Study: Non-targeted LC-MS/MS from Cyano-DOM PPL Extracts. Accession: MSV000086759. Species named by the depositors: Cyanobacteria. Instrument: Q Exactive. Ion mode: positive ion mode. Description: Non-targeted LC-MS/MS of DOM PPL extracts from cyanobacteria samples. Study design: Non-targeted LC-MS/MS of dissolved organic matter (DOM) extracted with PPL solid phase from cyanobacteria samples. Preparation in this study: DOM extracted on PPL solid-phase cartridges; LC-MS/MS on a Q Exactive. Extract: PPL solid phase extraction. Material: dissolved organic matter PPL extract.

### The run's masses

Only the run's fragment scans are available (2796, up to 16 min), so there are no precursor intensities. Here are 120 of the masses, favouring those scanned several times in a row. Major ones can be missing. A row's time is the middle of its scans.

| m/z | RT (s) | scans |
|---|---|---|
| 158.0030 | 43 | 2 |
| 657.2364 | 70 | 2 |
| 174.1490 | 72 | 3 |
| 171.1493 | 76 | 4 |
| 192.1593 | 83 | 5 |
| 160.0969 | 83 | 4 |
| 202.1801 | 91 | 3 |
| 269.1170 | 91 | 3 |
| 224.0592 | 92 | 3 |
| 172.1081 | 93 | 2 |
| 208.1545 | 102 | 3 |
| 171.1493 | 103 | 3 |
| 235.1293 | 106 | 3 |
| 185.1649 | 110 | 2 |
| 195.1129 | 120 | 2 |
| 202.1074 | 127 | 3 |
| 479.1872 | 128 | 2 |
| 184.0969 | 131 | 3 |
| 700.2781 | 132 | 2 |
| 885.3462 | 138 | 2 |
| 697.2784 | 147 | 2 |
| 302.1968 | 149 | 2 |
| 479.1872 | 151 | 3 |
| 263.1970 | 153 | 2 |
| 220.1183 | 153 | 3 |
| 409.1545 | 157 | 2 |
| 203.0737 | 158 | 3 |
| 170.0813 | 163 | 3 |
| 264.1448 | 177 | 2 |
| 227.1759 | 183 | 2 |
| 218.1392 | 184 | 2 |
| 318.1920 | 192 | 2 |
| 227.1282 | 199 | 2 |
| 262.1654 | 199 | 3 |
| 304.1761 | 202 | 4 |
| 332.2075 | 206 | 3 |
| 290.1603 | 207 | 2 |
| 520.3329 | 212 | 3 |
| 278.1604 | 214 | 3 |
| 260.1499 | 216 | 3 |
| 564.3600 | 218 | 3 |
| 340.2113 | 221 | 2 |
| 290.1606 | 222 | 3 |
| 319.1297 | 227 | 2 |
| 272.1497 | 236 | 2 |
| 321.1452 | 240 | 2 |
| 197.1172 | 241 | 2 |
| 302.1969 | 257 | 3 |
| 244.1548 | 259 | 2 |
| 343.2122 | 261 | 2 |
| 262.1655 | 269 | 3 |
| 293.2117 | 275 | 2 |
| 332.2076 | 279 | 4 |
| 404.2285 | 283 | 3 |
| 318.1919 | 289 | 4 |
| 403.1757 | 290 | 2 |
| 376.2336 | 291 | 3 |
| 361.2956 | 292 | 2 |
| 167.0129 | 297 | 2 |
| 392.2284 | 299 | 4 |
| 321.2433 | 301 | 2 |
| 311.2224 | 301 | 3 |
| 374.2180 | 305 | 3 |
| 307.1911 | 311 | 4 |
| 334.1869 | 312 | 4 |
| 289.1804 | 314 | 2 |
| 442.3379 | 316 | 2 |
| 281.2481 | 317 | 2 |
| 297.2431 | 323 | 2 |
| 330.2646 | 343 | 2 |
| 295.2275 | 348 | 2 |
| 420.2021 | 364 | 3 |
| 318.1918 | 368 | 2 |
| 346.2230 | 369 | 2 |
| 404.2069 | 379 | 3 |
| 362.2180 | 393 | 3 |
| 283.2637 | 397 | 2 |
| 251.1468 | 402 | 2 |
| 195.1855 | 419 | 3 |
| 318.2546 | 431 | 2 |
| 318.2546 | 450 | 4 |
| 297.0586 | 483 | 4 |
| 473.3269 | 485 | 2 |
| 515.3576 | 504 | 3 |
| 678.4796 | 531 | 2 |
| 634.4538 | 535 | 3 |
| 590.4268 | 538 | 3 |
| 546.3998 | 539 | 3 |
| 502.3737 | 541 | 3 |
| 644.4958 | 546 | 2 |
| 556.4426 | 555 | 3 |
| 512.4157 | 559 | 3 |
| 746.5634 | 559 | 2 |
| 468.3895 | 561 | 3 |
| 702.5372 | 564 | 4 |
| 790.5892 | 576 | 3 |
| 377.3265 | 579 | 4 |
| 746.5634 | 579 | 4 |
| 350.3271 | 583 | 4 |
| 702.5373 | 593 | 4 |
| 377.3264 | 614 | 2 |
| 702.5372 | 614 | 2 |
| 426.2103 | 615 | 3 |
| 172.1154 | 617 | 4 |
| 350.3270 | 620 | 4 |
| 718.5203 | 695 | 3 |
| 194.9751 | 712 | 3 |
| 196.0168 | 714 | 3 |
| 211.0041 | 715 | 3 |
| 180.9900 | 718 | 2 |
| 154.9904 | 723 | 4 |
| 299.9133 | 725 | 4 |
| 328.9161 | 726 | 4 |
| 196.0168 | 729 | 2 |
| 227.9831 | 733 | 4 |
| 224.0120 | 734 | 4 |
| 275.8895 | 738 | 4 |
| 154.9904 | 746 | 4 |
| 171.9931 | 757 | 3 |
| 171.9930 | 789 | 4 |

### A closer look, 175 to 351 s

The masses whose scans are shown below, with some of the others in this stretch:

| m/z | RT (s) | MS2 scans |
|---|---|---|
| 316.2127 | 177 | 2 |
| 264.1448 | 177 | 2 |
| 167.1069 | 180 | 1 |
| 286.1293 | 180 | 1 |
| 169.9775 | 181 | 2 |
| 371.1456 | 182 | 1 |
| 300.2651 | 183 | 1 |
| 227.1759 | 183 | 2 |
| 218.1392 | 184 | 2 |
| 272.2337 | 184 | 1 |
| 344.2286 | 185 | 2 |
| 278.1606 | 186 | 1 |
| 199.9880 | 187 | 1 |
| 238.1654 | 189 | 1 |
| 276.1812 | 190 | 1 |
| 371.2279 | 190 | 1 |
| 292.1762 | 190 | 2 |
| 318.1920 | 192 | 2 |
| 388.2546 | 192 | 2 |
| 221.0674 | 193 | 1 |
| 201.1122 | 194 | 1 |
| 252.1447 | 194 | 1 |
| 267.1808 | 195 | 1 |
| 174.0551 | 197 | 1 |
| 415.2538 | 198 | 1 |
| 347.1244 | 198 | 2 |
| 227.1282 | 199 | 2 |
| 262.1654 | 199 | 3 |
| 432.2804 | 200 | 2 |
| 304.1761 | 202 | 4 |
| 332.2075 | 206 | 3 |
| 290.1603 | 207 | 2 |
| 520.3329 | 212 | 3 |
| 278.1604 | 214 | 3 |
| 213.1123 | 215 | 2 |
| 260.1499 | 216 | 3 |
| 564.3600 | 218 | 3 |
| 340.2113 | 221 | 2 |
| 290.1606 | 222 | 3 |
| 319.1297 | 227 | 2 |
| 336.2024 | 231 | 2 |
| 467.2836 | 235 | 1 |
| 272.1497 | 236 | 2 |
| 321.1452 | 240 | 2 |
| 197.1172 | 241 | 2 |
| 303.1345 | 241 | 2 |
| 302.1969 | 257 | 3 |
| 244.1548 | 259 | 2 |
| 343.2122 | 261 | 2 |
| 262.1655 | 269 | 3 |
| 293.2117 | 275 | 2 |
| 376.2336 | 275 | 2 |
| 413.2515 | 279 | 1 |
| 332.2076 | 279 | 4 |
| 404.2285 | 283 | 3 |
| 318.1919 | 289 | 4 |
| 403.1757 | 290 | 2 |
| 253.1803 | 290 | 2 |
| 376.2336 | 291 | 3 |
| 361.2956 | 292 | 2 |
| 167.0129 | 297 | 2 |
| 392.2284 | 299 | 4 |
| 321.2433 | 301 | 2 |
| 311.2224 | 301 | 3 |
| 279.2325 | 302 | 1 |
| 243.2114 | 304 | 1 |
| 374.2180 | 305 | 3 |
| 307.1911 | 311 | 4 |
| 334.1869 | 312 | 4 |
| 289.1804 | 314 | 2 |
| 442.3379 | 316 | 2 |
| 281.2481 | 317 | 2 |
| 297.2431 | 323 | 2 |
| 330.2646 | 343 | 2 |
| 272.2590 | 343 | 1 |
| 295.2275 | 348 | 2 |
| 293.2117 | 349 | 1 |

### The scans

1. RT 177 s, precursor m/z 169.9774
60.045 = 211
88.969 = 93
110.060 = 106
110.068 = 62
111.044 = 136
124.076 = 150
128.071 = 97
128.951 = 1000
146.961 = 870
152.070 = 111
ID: Likely inorganic or metal-containing ion.

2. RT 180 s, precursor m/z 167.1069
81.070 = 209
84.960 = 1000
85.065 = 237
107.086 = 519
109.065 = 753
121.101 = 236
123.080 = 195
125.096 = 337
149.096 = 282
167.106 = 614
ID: Likely formula C10H14O2 ([M+H]+, ion C10H15O2+).
Peak formulas, by exact mass: 167.106 precursor | 149.096 C10H13O+ (loss of H2O) | 125.096 C8H13O+ (loss of C2H2O) | 123.080 C8H11O+ (loss of C2H4O) | 121.101 C9H13+ (loss of CH2O2) | 109.065 C7H9O+ (loss of C3H6O) | 107.086 C8H11+ (loss of C2H4O2) | 85.065 C5H9O+ (loss of C5H6O) | 81.070 C6H9+ (loss of C4H6O2)

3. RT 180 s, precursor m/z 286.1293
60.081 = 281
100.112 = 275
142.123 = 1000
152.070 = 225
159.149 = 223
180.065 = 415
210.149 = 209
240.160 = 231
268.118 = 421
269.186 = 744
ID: Likely formula C13H19NO6 ([M+H]+, ion C13H20NO6+). A better scan would help confirm this.
Peak formulas, by exact mass: 268.118 C13H18NO5+ (loss of H2O) | 180.065 C9H10NO3+ | 152.070 C8H10NO2+ | 142.123 C8H16NO+ | 100.112 C6H14N+ | 60.081 C3H10N+

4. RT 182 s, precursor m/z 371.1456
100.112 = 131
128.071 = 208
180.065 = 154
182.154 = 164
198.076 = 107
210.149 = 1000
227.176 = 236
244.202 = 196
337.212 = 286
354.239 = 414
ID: Ion formula probably C16H23N2O8+. A better scan would help confirm this.
Peak formulas, by exact mass: 210.149 C12H20NO2+ | 198.076 C9H12NO4+ | 182.154 C11H20NO+ | 180.065 C9H10NO3+ | 128.071 C6H10NO2+ | 100.112 C6H14N+

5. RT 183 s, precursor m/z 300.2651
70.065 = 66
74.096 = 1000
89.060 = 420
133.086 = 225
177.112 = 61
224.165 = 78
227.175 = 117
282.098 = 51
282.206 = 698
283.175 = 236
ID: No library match. No formula scored well. Fragments with one fitting formula: 89.060 C4H9O2+, 74.096 C4H12N+, 70.065 C4H8N+.

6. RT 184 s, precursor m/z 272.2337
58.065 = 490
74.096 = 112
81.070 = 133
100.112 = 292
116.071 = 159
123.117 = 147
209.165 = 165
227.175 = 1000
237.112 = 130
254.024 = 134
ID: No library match. Tentative formulas, best first: C14H30N3O2+, score 0.21. Mass differences fit C2H7N to 227.175. Fragments with one fitting formula: 123.117 C9H15+, 116.071 C5H10NO2+, 100.112 C6H14N+, 81.070 C6H9+, 74.096 C4H12N+, 58.065 C3H8N+.

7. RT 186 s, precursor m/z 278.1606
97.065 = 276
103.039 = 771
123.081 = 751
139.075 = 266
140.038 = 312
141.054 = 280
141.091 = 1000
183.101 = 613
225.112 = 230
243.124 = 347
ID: Likely formula C12H20O6 ([M+NH4]+, ion C12H24NO6+).
Peak formulas, by exact mass: 243.124 C12H19O5+ (loss of H2O + NH3) | 225.112 C12H17O4+ (loss of 2 H2O + NH3) | 183.101 C10H15O3+ | 141.091 C8H13O2+ | 141.054 C7H9O3+ | 139.075 C8H11O2+ | 123.081 C8H11O+ | 103.039 C4H7O3+ | 97.065 C6H9O+

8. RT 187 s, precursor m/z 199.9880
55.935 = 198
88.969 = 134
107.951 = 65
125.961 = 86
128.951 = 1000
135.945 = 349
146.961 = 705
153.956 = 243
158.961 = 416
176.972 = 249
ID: Likely inorganic or metal-containing ion.

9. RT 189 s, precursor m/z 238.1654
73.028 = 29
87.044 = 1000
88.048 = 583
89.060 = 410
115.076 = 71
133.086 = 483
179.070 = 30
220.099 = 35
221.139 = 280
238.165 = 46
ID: Tentatively 15-Crown-5, C1COCCOCCOCCOCCO1 (C10H20O5, [M+NH4]+). Class: Organooxygen compounds.
Peak formulas, by exact mass: 238.165 precursor | 221.139 C10H21O5+ (loss of NH3) | 133.086 C6H13O3+ | 115.076 C6H11O2+ | 89.060 C4H9O2+ | 87.044 C4H7O2+
Chance of each structure: 15-Crown-5, C1COCCOCCOCCOCCO1 as [M+NH4]+: 0.61 | 2-[2-[2-(2-ethenoxyethoxy)ethoxy]ethoxy]ethanol, C=COCCOCCOCCOCCO as [M+NH4]+: 0.07 | 2-[2-[2-[2-(2-aminoethoxy)ethoxy]ethoxy]ethoxy]ethanol, NCCOCCOCCOCCOCCO as [M+H]+: 0.04 | other: 0.28

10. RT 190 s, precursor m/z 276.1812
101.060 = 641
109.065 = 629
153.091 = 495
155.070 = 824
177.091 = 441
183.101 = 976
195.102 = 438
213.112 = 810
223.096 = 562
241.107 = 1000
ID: Ion formula probably C13H26NO5+.
Peak formulas, by exact mass: 213.112 C11H17O4+ | 195.102 C11H15O3+ | 183.101 C10H15O3+ | 177.091 C11H13O2+ | 109.065 C7H9O+ | 101.060 C5H9O2+

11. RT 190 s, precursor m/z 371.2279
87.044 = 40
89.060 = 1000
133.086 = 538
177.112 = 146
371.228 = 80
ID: [M+H]+ of C16H34O9: Octaethylene glycol, OCCOCCOCCOCCOCCOCCOCCOCCO. Class: Organooxygen compounds.
Peak formulas, by exact mass: 371.228 precursor | 177.112 C8H17O4+ | 133.086 C6H13O3+ | 89.060 C4H9O2+ | 87.044 C4H7O2+
Chance of each structure for C16H34O9 [M+H]+: Octaethylene glycol, OCCOCCOCCOCCOCCOCCOCCOCCO: 0.92 | other: 0.08

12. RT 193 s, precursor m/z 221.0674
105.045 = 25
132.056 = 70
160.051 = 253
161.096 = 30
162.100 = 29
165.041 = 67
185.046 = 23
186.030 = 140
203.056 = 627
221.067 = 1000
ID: Putatively 6-propionylpteridine-2,4(1H,3H)-dione (C9H8N4O3, [M+H]+): CCC(=O)c1cnc2[nH]c(=O)[nH]c(=O)c2n1. Class: Pteridines and derivatives.
Peak formulas, by exact mass: 221.067 precursor | 203.056 C9H7N4O2+ (loss of H2O) | 185.046 C9H5N4O+ (loss of 2 H2O) | 165.041 C6H5N4O2+ (loss of C3H4O) | 160.051 C8H6N3O+ (loss of CH3NO2) | 132.056 C7H6N3+ (loss of C2H3NO3) | 105.045 C6H5N2+

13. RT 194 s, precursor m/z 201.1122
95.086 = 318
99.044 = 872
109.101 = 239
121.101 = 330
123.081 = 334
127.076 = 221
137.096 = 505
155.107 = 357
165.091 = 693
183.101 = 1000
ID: Composition C10H17O4+; not identified further.
Peak formulas, by exact mass: 183.101 C10H15O3+ (loss of H2O) | 165.091 C10H13O2+ (loss of 2 H2O) | 155.107 C9H15O2+ (loss of CH2O2) | 137.096 C9H13O+ (loss of CH2O2 + H2O) | 127.076 C7H11O2+ (loss of C3H6O2) | 123.081 C8H11O+ (loss of C2H6O3) | 121.101 C9H13+ (loss of CH4O4) | 109.101 C8H13+ (loss of C2H4O4) | 99.044 C5H7O2+ | 95.086 C7H11+

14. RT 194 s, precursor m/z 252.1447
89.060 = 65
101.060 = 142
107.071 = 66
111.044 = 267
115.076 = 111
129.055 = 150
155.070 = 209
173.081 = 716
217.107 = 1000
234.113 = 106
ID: Composition C10H22NO6+; not identified further.
Peak formulas, by exact mass: 217.107 C10H17O5+ (loss of H2O + NH3) | 173.081 C8H13O4+ | 155.070 C8H11O3+ | 129.055 C6H9O3+ | 115.076 C6H11O2+ | 111.044 C6H7O2+ | 107.071 C4H11O3+ | 101.060 C5H9O2+ | 89.060 C4H9O2+

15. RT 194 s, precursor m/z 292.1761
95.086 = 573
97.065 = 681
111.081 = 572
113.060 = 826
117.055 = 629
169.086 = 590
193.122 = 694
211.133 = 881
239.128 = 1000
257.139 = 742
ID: Likely formula C13H22O6 ([M+NH4]+, ion C13H26NO6+).
Peak formulas, by exact mass: 257.139 C13H21O5+ (loss of H2O + NH3) | 239.128 C13H19O4+ (loss of 2 H2O + NH3) | 211.133 C12H19O3+ | 193.122 C12H17O2+ | 117.055 C5H9O3+ | 113.060 C6H9O2+ | 111.081 C7H11O+ | 97.065 C6H9O+ | 95.086 C7H11+

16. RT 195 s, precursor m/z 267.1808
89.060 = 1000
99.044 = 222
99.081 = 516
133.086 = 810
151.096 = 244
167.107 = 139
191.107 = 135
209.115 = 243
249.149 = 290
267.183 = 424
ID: Likely formula C12H26O6 ([M+H]+, ion C12H27O6+).
Peak formulas, by exact mass: 267.183 precursor | 167.107 C10H15O2+ | 151.096 C6H15O4+ | 133.086 C6H13O3+ | 99.081 C6H11O+ | 99.044 C5H7O2+ | 89.060 C4H9O2+

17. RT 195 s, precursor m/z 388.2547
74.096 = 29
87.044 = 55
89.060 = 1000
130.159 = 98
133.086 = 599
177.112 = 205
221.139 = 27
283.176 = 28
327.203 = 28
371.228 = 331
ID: Comes out with scan 11, and together they fit one molecule, C16H34O9, as [M+H]+ there and [M+NH4]+ here. [M+NH4]+ of C16H34O9: Octaethylene glycol, OCCOCCOCCOCCOCCOCCOCCOCCO. Class: Organooxygen compounds.
Peak formulas, by exact mass: 371.228 C16H35O9+ (loss of NH3) | 177.112 C8H17O4+ | 133.086 C6H13O3+ | 89.060 C4H9O2+ | 87.044 C4H7O2+
Chance of each structure for C16H34O9 [M+NH4]+: Octaethylene glycol, OCCOCCOCCOCCOCCOCCOCCOCCO: 0.90 | other: 0.10

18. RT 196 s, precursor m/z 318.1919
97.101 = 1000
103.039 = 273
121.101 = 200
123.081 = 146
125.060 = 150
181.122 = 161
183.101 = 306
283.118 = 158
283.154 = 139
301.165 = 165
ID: Ion formula probably C15H28NO6+.
Peak formulas, by exact mass: 301.165 C15H25O6+ (loss of NH3) | 283.154 C15H23O5+ (loss of H2O + NH3) | 183.101 C10H15O3+ | 181.122 C11H17O2+ | 125.060 C7H9O2+ | 123.081 C8H11O+ | 121.101 C9H13+ | 103.039 C4H7O3+ | 97.101 C7H13+

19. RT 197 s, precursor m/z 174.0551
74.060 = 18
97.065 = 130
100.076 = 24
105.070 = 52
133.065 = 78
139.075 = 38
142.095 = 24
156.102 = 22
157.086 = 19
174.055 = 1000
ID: Ion formula probably C10H8NO2+. This spectrum alone may not be enough to confirm it.

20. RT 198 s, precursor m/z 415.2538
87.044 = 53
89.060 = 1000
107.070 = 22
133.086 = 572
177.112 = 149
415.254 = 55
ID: C18H38O10, [M+H]+: Nonaethylene glycol or an isomer (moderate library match). OCCOCCOCCOCCOCCOCCOCCOCCOCCO. Class: Organooxygen compounds.
Peak formulas, by exact mass: 415.254 precursor | 177.112 C8H17O4+ | 133.086 C6H13O3+ | 107.070 C4H11O3+ | 89.060 C4H9O2+ | 87.044 C4H7O2+

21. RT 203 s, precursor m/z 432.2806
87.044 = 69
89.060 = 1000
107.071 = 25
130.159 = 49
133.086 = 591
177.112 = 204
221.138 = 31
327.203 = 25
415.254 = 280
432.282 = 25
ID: Elutes with scan 20, and the two masses fit one molecule, C18H38O10, as [M+H]+ there and [M+NH4]+ here. Likely Nonaethylene glycol, OCCOCCOCCOCCOCCOCCOCCOCCOCCO (C18H38O10, [M+NH4]+). Class: Organooxygen compounds.
Peak formulas, by exact mass: 432.282 precursor | 415.254 C18H39O10+ (loss of NH3) | 177.112 C8H17O4+ | 133.086 C6H13O3+ | 89.060 C4H9O2+ | 87.044 C4H7O2+
Chance of each structure for C18H38O10 [M+NH4]+: Nonaethylene glycol, OCCOCCOCCOCCOCCOCCOCCOCCOCCO: 0.88 | other: 0.12

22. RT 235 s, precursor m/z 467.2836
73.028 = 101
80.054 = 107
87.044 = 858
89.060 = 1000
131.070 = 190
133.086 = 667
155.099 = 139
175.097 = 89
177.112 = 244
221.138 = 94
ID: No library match. Tentative formulas, best first: C22H43O10+, score 0.12. Fragments with one fitting formula: 89.060 C4H9O2+, 87.044 C4H7O2+, 73.028 C3H5O2+.

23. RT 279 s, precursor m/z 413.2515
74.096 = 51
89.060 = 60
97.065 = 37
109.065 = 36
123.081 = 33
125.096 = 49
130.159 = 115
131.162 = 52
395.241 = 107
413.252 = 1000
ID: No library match. No formula scored well. Mass differences fit H2O to 395.241. Fragments with one fitting formula: 130.159 C8H20N+, 123.081 C8H11O+, 109.065 C7H9O+, 97.065 C6H9O+, 89.060 C4H9O2+, 74.096 C4H12N+.

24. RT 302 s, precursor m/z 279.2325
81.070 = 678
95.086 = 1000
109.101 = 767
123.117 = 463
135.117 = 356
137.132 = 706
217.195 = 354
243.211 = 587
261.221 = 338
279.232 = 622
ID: [M+H]+ of C18H30O2. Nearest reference: FA 18:3; the fit is partial. Compound class: fatty acid.
Peak formulas, by exact mass: 279.232 precursor | 261.221 C18H29O+ (loss of H2O) | 243.211 C18H27+ (loss of 2 H2O) | 137.132 C10H17+ | 135.117 C10H15+ | 123.117 C9H15+ | 109.101 C8H13+ | 95.086 C7H11+ | 81.070 C6H9+

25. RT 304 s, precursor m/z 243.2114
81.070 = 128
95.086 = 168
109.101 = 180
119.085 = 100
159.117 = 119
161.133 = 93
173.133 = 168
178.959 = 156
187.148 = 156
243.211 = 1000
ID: Appears at about the same time as scan 24, and the two masses fit one molecule, C18H30O2, as [M+H]+ there and [M+H-2H2O]+ here. That would make the ion C18H27+.
Peak formulas, by exact mass: 243.211 precursor | 187.148 C14H19+ (loss of C4H8) | 173.133 C13H17+ (loss of C5H10) | 161.133 C12H17+ (loss of C6H10) | 159.117 C12H15+ (loss of C6H12) | 119.085 C9H11+ | 109.101 C8H13+ | 95.086 C7H11+ | 81.070 C6H9+

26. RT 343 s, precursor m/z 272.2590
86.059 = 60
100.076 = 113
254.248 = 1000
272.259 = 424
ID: Likely formula C16H33NO2 ([M+H]+, ion C16H34NO2+).
Peak formulas, by exact mass: 272.259 precursor | 254.248 C16H32NO+ (loss of H2O) | 100.076 C5H10NO+ | 86.059 C4H8NO+
Chance of each structure for C16H33NO2 [M+H]+: CCCCCCCCCCCCN1CCOC(O)C1 (in silico): 0.11 | other: 0.89

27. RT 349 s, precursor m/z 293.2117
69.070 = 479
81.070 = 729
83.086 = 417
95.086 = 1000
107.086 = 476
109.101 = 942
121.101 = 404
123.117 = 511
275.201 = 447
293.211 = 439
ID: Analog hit: FA 18:2;O | [M+H-H2O]+ | delta +13.9793 | +O -H2. Ion formula C18H29O3+. Reads as CH2 oxidized to a carbonyl. The link is tentative.
Peak formulas, by exact mass: 293.211 precursor | 275.201 C18H27O2+ (loss of H2O) | 123.117 C9H15+ | 121.101 C9H13+ | 109.101 C8H13+ | 107.086 C8H11+ | 95.086 C7H11+ | 83.086 C6H11+ | 81.070 C6H9+ | 69.070 C5H9+

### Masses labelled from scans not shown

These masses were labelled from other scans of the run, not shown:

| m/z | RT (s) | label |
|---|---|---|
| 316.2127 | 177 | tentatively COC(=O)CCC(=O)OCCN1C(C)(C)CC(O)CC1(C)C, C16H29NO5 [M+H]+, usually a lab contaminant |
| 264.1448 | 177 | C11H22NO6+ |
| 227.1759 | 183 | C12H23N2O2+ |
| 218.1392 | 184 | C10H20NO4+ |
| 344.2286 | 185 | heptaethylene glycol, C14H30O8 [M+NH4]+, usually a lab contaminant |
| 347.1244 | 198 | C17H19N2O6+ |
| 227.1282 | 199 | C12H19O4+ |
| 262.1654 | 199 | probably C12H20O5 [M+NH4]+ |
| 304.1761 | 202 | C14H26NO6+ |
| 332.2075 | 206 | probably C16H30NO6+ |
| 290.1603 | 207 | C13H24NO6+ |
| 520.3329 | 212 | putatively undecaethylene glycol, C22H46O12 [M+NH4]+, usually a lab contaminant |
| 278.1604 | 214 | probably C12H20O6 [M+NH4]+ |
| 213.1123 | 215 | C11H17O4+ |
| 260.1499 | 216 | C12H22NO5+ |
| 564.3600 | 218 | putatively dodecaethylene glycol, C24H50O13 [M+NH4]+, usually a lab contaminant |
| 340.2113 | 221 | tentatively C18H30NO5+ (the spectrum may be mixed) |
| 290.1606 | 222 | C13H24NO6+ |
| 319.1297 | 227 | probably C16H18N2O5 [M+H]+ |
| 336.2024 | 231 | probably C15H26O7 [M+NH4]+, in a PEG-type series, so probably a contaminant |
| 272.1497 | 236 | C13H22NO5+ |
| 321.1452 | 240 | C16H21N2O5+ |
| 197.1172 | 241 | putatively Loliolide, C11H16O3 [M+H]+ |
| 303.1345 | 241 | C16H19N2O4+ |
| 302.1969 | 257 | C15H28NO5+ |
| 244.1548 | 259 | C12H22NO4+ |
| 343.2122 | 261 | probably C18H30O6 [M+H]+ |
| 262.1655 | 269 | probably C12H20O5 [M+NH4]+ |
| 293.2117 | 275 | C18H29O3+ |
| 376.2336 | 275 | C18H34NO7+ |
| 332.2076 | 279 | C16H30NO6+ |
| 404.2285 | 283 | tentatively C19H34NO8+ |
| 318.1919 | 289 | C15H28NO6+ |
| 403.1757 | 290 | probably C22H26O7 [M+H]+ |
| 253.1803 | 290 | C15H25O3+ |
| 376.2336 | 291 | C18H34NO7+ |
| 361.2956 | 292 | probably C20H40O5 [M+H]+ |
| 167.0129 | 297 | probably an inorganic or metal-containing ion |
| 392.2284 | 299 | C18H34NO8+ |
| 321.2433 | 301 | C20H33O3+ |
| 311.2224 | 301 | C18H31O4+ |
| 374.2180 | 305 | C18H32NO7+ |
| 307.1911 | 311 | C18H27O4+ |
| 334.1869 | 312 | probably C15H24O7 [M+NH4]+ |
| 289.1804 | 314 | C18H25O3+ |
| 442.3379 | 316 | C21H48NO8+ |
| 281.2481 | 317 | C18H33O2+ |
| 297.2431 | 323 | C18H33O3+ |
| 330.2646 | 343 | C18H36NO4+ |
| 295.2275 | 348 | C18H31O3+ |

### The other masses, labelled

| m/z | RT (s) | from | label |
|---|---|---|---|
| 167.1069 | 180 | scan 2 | probably C10H14O2 [M+H]+ |
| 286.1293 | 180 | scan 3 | probably C13H19NO6 [M+H]+ |
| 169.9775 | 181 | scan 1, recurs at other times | probably an inorganic or metal-containing ion (perhaps background, or a peak's tail) |
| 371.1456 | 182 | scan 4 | tentatively C16H23N2O8+ |
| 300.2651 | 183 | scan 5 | no label |
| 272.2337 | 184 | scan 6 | no label |
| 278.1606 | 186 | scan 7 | probably C12H20O6 [M+NH4]+ |
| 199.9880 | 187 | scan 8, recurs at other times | probably an inorganic or metal-containing ion (perhaps background, or a peak's tail) |
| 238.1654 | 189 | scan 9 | tentatively 15-Crown-5, C10H20O5 [M+NH4]+, usually a lab contaminant |
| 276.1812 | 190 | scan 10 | tentatively C13H26NO5+ |
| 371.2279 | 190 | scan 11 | Octaethylene glycol, C16H34O9 [M+H]+, usually a lab contaminant |
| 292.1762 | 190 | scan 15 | probably C13H22O6 [M+NH4]+, in a PEG-type series, so probably a contaminant |
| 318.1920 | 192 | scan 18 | tentatively C15H28NO6+ |
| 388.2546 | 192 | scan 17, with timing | probably [M+NH4]+ of the molecule that gives 371.2279 (Octaethylene glycol), usually a lab contaminant |
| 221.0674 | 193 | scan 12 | putatively 6-propionylpteridine-2,4(1H,3H)-dione, C9H8N4O3 [M+H]+ |
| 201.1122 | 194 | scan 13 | C10H17O4+ |
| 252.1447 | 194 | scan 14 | C10H22NO6+ |
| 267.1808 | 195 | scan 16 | probably C12H26O6 [M+H]+ |
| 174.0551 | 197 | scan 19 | tentatively C10H8NO2+ |
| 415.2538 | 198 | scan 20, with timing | probably [M+H]+ of the molecule that gives 432.2804 (likely Nonaethylene glycol), usually a lab contaminant |
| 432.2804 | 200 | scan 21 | likely Nonaethylene glycol, C18H38O10 [M+NH4]+, usually a lab contaminant |
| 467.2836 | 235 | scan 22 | no label |
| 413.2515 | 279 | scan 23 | no label |
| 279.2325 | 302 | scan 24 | tentatively FA 18:3 or an isomer, C18H30O2 [M+H]+ |
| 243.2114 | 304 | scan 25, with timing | probably [M+H-2H2O]+ of the molecule that gives 279.2325 (tentatively FA 18:3 or an isomer) |
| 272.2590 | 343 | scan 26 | probably C16H33NO2 [M+H]+ |
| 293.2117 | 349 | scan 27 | C18H29O3+ |

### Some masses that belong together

- At 190 s, 2 masses probably come from one molecule, Octaethylene glycol (C16H34O9), usually a lab contaminant: 371.2279 [M+H]+ and 388.2546 [M+NH4]+.
- At 200 s, 2 masses probably come from one molecule, likely Nonaethylene glycol (C18H38O10), usually a lab contaminant: 432.2804 [M+NH4]+ and 415.2538 [M+H]+.
- At 302 s, 2 masses probably come from one molecule, tentatively FA 18:3 or an isomer (C18H30O2): 279.2325 [M+H]+ and 243.2114 [M+H-2H2O]+.